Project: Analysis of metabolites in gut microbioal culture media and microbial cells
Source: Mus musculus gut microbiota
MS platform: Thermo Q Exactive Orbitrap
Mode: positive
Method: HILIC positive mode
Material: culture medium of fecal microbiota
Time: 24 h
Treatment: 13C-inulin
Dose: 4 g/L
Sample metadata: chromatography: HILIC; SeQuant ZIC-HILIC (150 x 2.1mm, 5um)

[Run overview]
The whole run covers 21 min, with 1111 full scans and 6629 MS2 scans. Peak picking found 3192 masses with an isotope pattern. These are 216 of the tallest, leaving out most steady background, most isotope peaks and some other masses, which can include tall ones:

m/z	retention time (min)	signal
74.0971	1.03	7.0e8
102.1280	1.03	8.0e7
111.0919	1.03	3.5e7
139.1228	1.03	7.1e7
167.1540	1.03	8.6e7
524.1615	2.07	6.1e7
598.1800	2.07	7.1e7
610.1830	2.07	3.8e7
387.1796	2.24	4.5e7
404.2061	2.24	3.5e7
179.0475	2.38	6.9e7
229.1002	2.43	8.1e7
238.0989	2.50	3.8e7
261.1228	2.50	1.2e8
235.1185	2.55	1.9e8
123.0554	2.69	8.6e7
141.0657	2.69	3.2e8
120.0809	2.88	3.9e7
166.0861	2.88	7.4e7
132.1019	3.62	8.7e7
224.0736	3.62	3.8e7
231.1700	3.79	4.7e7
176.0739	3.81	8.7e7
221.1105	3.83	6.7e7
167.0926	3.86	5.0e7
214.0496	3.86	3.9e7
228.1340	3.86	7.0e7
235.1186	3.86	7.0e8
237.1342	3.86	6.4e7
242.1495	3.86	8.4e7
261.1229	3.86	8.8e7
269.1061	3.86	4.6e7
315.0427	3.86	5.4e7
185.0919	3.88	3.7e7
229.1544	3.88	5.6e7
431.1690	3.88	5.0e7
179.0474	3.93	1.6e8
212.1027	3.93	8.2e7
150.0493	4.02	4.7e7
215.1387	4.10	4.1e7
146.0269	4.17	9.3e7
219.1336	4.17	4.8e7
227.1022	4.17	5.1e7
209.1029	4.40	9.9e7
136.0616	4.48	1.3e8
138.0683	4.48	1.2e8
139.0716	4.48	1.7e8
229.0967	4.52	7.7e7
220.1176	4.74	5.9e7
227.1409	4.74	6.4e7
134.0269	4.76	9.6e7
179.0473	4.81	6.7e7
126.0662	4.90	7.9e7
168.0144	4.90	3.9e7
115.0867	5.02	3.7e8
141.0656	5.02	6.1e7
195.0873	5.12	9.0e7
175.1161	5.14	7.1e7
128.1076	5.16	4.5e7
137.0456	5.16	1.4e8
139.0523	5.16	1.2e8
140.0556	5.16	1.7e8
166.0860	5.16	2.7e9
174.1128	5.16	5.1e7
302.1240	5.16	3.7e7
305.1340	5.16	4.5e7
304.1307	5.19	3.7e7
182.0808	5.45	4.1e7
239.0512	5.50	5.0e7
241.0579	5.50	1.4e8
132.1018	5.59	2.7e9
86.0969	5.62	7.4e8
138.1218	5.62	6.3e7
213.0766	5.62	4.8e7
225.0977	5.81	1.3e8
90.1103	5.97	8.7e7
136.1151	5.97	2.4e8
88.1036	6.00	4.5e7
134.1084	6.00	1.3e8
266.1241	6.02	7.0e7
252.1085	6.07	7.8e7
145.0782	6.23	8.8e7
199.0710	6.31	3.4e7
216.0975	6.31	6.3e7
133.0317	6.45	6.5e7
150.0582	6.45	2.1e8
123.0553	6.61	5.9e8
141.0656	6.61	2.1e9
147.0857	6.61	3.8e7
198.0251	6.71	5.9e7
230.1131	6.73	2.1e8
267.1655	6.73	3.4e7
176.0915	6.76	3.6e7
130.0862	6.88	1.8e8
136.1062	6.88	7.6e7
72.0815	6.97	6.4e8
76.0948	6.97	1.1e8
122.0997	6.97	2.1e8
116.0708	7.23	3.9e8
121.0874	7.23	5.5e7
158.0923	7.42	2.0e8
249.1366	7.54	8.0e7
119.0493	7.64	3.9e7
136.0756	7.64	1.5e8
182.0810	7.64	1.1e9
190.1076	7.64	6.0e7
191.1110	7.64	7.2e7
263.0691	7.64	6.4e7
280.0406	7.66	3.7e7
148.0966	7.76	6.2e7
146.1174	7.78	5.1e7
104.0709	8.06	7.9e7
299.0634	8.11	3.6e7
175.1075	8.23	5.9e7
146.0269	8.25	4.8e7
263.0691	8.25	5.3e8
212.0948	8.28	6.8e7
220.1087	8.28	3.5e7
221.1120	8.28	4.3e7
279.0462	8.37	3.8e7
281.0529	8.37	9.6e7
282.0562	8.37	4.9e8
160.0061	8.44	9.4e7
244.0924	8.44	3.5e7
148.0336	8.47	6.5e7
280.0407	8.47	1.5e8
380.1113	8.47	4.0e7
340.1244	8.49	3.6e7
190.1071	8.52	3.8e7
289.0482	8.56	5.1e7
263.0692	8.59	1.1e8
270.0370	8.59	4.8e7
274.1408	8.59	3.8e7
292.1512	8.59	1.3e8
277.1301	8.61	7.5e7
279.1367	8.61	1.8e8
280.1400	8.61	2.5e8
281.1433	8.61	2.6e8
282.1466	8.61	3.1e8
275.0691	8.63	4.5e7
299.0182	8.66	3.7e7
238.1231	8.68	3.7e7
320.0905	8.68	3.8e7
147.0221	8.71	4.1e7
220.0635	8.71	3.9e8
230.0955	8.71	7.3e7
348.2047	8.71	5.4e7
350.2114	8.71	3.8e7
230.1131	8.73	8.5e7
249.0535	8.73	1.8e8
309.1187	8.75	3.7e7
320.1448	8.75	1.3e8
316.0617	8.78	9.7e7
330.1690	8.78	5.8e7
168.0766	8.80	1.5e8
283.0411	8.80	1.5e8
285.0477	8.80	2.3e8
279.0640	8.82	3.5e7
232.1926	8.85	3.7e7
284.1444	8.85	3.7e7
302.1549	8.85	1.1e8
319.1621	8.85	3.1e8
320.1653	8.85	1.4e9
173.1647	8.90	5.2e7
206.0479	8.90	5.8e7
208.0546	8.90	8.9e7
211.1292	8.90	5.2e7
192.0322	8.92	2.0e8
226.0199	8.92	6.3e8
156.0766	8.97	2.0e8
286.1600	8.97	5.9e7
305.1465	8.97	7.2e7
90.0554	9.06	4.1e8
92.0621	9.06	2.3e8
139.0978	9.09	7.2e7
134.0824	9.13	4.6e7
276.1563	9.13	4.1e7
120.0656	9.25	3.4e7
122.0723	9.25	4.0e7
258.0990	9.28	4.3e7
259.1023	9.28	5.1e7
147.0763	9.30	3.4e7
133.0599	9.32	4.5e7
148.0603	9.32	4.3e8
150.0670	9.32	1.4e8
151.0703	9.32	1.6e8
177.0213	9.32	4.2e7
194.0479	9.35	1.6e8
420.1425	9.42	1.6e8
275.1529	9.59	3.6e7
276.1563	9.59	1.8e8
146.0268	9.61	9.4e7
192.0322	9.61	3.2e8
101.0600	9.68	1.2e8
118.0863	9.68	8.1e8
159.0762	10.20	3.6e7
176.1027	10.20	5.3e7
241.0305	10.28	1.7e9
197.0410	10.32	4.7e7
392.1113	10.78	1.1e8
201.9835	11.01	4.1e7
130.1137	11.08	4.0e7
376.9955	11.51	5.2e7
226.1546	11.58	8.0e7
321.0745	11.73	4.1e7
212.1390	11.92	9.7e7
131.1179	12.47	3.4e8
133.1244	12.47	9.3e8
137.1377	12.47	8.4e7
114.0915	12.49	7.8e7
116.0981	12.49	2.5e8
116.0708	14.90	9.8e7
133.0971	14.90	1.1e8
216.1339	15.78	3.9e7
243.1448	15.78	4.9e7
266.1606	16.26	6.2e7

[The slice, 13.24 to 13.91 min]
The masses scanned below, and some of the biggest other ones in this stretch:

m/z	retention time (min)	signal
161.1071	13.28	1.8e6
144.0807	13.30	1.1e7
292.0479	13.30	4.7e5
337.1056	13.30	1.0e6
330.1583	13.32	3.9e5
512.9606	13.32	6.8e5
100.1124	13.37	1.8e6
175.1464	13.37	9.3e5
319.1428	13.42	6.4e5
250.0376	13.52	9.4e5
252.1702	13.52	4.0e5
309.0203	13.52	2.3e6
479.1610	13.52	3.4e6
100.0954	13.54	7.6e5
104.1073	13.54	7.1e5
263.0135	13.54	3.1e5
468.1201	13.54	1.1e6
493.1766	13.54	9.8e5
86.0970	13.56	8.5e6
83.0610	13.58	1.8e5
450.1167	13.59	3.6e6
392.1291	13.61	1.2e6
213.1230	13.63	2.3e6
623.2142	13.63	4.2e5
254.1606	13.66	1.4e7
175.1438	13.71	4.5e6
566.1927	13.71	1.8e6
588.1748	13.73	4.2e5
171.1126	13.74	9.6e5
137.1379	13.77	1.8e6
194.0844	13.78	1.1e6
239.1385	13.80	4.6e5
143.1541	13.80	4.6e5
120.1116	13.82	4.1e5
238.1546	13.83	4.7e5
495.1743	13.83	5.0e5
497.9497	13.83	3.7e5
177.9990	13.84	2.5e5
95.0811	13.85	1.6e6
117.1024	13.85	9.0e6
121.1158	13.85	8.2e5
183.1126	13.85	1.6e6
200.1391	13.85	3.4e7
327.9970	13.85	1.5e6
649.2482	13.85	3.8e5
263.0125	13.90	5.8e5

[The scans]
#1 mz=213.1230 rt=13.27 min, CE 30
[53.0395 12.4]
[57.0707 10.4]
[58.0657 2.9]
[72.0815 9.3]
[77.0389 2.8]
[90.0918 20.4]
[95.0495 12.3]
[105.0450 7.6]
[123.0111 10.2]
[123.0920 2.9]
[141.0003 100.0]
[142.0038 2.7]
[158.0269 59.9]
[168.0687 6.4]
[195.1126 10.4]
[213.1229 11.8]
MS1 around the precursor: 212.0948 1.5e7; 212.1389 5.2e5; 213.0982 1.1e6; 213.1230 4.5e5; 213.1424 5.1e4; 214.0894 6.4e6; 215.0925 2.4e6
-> Ion formula probably C10H17N2O3+. The call may need more than this one scan. The spectrum may be mixed.

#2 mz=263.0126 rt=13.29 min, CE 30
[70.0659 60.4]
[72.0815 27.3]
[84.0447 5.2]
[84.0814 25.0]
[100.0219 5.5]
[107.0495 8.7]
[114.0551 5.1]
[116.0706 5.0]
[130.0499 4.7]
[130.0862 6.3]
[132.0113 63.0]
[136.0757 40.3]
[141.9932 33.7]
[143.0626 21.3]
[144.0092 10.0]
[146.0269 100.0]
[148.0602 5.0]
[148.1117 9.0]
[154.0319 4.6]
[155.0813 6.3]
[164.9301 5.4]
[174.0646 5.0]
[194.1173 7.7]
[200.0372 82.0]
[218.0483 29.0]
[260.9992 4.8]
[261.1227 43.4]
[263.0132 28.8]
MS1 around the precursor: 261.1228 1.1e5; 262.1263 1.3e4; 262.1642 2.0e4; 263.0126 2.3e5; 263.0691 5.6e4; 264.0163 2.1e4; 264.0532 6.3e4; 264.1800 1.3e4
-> Ion formula C6H12N2NaO4S2+; adduct and structure open. Another ion of the same compound would help confirm this. Estimated probability 0.98.

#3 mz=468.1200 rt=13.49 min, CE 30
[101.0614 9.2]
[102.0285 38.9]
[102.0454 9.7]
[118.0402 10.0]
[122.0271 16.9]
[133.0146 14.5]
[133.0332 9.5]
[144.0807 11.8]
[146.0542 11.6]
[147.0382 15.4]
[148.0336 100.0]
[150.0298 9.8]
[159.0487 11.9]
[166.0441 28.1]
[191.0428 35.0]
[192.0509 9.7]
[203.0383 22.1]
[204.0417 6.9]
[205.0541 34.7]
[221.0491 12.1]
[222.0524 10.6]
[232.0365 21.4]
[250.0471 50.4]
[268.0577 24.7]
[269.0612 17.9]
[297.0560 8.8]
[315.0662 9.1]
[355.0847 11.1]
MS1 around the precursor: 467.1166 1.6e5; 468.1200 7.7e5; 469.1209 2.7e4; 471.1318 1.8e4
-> By mass alone: 150.0298 C6H4N3O2+, 144.0807 C10H10N+, 118.0402 C6H4N3+.

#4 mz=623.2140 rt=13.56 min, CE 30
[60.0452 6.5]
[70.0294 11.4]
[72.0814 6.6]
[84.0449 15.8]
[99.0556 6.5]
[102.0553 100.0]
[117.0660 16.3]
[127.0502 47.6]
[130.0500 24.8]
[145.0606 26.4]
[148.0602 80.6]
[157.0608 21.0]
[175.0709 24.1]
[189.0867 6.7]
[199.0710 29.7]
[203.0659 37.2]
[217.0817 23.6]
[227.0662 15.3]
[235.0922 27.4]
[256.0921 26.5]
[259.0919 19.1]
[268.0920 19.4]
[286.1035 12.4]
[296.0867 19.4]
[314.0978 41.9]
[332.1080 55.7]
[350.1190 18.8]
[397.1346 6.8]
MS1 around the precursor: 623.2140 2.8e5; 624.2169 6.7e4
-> By mass alone: 157.0608 C6H9N2O3+, 145.0606 C5H9N2O3+, 130.0500 C5H8NO3+, 127.0502 C5H7N2O2+, 102.0553 C4H8NO2+.

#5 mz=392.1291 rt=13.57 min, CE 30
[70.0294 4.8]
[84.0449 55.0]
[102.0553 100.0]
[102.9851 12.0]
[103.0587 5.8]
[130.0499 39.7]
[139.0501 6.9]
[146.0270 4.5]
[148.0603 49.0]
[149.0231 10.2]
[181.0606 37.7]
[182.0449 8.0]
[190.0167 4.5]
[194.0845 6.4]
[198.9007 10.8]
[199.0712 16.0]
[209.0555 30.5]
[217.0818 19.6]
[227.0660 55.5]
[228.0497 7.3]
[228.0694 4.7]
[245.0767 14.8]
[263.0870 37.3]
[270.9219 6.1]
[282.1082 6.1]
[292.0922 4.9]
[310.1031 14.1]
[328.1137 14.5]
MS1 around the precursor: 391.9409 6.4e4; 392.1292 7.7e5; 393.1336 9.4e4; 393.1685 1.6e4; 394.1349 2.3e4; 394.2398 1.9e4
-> [M+H]+ of C14H21N3O10; a weak lead is Asp-Glu-Glu, NC(CC(=O)O)C(=O)NC(CCC(=O)O)C(=O)NC(CCC(=O)O)C(=O)O or something close to it. Estimated probability 0.50.
Chance of each structure for C14H21N3O10 [M+H]+:
- Asp-Glu-Glu, NC(CC(=O)O)C(=O)NC(CCC(=O)O)C(=O)NC(CCC(=O)O)C(=O)O: 0.28
- not listed: 0.72

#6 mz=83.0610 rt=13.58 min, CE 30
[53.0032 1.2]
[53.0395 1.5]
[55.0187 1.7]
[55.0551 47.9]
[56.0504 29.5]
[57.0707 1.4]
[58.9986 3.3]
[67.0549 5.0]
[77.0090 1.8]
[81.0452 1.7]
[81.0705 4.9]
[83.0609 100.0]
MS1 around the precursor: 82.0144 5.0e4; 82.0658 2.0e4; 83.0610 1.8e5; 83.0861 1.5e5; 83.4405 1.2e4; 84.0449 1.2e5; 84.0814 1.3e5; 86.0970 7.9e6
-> Neutral losses: HCN to 56.0504.

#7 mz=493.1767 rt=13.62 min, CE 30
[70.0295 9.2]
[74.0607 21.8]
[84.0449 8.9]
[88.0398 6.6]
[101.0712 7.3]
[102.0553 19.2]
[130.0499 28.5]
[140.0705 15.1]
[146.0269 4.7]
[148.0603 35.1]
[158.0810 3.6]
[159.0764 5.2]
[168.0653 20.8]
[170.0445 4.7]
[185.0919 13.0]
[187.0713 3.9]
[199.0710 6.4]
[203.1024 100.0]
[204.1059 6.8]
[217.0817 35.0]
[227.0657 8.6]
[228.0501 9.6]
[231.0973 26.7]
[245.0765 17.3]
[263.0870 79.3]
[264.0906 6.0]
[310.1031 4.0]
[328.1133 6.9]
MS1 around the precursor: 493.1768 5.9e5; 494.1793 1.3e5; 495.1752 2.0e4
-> Ion C18H29N4O12+, likely [M+H]+ of C18H28N4O12; structure open. Estimated probability 0.88.
Chance of each structure for C18H28N4O12 [M+H]+:
- CC(O)C(N)C(=O)NC(CCC(=O)O)C(=O)NC(CC(=O)O)C(=O)NC(CCC(=O)O)C(=O)O (in silico): 0.12
- not listed: 0.88

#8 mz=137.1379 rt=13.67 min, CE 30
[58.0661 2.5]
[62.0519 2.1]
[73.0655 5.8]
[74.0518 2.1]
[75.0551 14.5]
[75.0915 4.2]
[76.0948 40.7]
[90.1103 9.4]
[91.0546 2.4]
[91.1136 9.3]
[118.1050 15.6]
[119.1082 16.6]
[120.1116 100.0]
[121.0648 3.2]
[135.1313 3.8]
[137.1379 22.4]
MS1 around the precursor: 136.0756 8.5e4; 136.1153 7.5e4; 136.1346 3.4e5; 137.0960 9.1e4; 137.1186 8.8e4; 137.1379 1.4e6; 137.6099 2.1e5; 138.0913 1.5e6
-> Neutral losses: NH3 to 120.1116.

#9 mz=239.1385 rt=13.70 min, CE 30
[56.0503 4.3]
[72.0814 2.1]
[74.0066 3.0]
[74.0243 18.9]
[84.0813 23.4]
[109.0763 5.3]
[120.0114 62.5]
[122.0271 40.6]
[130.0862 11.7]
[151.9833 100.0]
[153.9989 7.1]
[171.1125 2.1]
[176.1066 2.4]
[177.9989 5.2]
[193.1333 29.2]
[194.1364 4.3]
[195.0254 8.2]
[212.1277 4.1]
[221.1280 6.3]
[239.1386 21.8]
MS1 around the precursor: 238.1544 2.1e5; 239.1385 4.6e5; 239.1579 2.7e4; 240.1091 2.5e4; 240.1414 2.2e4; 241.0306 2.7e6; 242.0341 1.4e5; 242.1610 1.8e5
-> Ion formula C12H19N2O3+; adduct and structure open. This scan alone may not settle the call. Some main peaks are unassigned, so the spectrum may be mixed.

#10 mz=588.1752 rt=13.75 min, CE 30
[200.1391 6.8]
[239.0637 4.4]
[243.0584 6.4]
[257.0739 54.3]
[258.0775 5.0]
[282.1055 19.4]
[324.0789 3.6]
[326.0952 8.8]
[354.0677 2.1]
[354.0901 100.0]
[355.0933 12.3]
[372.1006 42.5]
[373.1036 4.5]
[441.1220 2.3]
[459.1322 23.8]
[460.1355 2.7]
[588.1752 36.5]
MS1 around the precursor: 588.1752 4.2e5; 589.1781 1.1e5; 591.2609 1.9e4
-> Ion formula probably C20H31N5NaO14+. Estimated probability 0.58.

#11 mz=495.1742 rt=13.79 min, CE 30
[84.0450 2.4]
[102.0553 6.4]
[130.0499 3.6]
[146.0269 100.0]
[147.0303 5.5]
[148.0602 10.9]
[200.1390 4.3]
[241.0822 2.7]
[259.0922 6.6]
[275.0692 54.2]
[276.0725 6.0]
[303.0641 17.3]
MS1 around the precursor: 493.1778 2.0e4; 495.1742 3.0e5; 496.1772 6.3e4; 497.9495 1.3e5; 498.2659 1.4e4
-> Formula candidates: C18H31N4O10S+, score 0.09. By mass alone: 102.0553 C4H8NO2+.

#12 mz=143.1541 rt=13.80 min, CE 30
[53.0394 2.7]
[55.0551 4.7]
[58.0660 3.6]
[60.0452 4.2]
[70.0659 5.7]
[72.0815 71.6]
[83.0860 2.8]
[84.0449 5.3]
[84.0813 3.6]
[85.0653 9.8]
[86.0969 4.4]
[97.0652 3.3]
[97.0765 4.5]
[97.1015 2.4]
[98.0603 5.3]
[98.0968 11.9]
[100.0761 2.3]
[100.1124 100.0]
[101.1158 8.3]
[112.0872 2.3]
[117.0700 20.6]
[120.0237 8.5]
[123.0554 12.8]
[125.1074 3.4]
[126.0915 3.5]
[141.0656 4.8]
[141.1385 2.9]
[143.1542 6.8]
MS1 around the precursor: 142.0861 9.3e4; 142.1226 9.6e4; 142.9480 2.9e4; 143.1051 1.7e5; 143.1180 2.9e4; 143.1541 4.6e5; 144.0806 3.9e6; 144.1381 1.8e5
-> Ion formula C8H19N2+; adduct and structure open. Estimated probability 0.99.

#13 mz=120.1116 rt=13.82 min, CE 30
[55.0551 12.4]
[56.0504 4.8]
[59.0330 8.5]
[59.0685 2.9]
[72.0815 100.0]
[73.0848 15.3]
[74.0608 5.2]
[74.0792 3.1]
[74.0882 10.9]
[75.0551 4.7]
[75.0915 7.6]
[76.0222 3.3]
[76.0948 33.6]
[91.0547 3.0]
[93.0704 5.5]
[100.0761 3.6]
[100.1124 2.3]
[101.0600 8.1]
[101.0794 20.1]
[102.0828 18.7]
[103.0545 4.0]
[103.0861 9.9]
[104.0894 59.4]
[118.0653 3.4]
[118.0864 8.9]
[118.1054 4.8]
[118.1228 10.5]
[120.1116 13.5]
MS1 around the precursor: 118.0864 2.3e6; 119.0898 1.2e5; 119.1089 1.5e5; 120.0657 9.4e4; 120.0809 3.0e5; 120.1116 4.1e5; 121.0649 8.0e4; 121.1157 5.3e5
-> By mass alone: 103.0861 C4H11N2O+, 75.0915 C3H11N2+. The spectrum may be mixed.

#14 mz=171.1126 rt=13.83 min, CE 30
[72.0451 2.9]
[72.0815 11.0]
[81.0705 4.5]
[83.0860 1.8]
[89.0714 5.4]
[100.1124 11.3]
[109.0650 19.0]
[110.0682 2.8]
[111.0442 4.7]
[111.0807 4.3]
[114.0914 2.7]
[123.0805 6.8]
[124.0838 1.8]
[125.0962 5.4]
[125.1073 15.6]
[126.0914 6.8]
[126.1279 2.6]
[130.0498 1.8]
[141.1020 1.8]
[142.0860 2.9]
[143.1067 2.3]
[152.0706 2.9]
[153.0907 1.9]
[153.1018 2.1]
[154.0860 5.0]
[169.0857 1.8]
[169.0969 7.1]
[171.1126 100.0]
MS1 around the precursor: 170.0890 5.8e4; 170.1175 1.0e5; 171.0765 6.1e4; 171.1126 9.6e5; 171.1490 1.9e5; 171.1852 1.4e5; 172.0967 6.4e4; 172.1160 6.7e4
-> Ion C8H15N2O2+, likely [M+H]+ of C8H14N2O2; structure open. Estimated probability 0.86.
Chance of each structure for C8H14N2O2 [M+H]+:
- 2-methyl-5-propan-2-yl-2,5-dihydropyrazine-3,6-diol, CC1N=C(O)C(C(C)C)N=C1O: 0.16
- 1,5-diazecane-2,6-dione, O=C1CCCCNC(=O)CCN1: 0.03
- not listed: 0.81

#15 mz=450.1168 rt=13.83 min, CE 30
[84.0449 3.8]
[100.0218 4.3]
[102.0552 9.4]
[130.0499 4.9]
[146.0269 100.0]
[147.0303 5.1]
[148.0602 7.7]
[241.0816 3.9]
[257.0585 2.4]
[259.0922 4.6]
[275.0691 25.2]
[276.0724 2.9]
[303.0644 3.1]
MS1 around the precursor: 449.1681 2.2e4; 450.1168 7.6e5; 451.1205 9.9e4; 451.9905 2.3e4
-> Formula candidates: C16H24N3O10S+, score 0.34. By mass alone: 102.0552 C4H8NO2+.

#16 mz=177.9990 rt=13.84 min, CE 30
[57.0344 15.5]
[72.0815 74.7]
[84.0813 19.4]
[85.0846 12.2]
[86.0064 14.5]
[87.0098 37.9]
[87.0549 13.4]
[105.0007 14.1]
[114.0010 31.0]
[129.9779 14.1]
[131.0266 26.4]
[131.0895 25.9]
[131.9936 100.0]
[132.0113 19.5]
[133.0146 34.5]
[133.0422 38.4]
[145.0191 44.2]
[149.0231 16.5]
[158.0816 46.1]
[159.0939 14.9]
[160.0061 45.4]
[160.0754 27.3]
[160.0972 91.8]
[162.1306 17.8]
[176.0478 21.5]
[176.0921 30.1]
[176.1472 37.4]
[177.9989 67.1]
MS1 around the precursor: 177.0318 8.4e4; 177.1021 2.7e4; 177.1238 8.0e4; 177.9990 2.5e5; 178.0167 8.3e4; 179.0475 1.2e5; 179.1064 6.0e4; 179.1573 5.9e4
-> Ion formula probably C5H8NO2S2+. Some main peaks are unassigned, so the spectrum may be mixed.

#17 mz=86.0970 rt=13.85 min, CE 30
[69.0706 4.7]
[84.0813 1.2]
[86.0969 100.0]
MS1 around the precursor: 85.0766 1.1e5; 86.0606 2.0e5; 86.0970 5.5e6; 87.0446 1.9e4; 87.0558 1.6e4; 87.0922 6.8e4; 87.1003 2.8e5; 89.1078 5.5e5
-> Ion formula C5H12N+; adduct and structure open. Estimated probability 0.91.

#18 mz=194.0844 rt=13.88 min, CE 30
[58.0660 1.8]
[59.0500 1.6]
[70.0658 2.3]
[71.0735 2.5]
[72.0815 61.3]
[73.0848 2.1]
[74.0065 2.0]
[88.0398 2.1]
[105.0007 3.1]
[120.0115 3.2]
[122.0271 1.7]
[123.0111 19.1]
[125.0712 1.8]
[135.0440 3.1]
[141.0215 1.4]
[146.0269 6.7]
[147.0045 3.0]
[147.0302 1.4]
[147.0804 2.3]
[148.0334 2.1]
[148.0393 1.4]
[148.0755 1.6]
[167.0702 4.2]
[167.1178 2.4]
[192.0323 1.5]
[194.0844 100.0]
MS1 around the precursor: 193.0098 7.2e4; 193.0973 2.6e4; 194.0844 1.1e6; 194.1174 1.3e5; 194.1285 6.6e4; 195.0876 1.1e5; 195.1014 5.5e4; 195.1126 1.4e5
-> Ion formula C7H16NO3S+; adduct and structure open. Estimated probability 0.95.
Chance of each structure:
- C=C[N+](C)(C)CCCS(=O)(=O)O as [M]+ (in silico): 0.15
- 3-[2-hydroxypropyl(methyl)amino]propane-1-sulfonic acid, CC(O)CN(C)CCCS(=O)(=O)O as [M+H-H2O]+: 0.08
- C[N+](C)(CCO)CCCS(=O)(=O)[O-] as [M+H-H2O]+: 0.06
- not listed: 0.71

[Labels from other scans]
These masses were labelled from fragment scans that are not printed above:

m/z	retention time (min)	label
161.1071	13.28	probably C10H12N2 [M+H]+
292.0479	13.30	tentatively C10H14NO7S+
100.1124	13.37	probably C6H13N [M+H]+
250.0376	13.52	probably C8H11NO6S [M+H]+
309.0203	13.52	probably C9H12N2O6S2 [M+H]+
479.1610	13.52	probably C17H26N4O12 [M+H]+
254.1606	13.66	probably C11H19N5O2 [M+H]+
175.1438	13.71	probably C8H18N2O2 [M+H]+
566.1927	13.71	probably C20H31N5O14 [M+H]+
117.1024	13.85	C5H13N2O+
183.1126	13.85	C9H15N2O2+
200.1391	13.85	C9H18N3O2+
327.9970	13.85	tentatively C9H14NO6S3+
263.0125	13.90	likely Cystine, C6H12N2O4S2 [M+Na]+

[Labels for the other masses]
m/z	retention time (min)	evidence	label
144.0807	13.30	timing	probably [M+H-NH3]+ of the molecule that gives 161.1071 (C10H12N2)
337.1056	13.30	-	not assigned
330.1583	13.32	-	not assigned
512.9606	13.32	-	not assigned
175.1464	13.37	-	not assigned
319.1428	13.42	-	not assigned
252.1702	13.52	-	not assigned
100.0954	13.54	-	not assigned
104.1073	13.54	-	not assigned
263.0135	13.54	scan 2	probably C6H12N2NaO4S2+
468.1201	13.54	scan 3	not assigned
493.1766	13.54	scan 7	probably C18H28N4O12 [M+H]+
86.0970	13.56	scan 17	C5H12N+
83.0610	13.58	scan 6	not assigned
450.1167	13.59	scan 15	not assigned
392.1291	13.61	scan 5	tentatively Asp-Glu-Glu or an isomer, C14H21N3O10 [M+H]+
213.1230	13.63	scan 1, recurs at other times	tentatively C10H17N2O3+ (the spectrum may be mixed) (perhaps background, or a peak's tail)
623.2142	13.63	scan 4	not assigned
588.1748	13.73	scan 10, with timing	probably [M+Na]+ of the molecule that gives 566.1927 (C20H31N5O14)
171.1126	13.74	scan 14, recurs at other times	probably C8H14N2O2 [M+H]+ (perhaps background, or a peak's tail)
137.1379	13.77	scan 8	not assigned
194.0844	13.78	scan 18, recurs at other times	C7H16NO3S+ (perhaps background, or a peak's tail)
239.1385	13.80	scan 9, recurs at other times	probably C12H19N2O3+ (the spectrum may be mixed) (perhaps background, or a peak's tail)
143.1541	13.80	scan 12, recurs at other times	C8H19N2+ (perhaps background, or a peak's tail)
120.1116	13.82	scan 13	not assigned
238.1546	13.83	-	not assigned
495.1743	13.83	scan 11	not assigned
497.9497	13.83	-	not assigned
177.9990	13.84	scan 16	tentatively C5H8NO2S2+ (the spectrum may be mixed)
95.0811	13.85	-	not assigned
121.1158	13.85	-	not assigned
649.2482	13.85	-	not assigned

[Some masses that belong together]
- At 13.28 min, 2 masses probably come from one molecule, C10H12N2: 161.1071 [M+H]+ and 144.0807 [M+H-NH3]+.
- At 13.71 min, 2 masses probably come from one molecule, C20H31N5O14: 566.1927 [M+H]+ and 588.1748 [M+Na]+.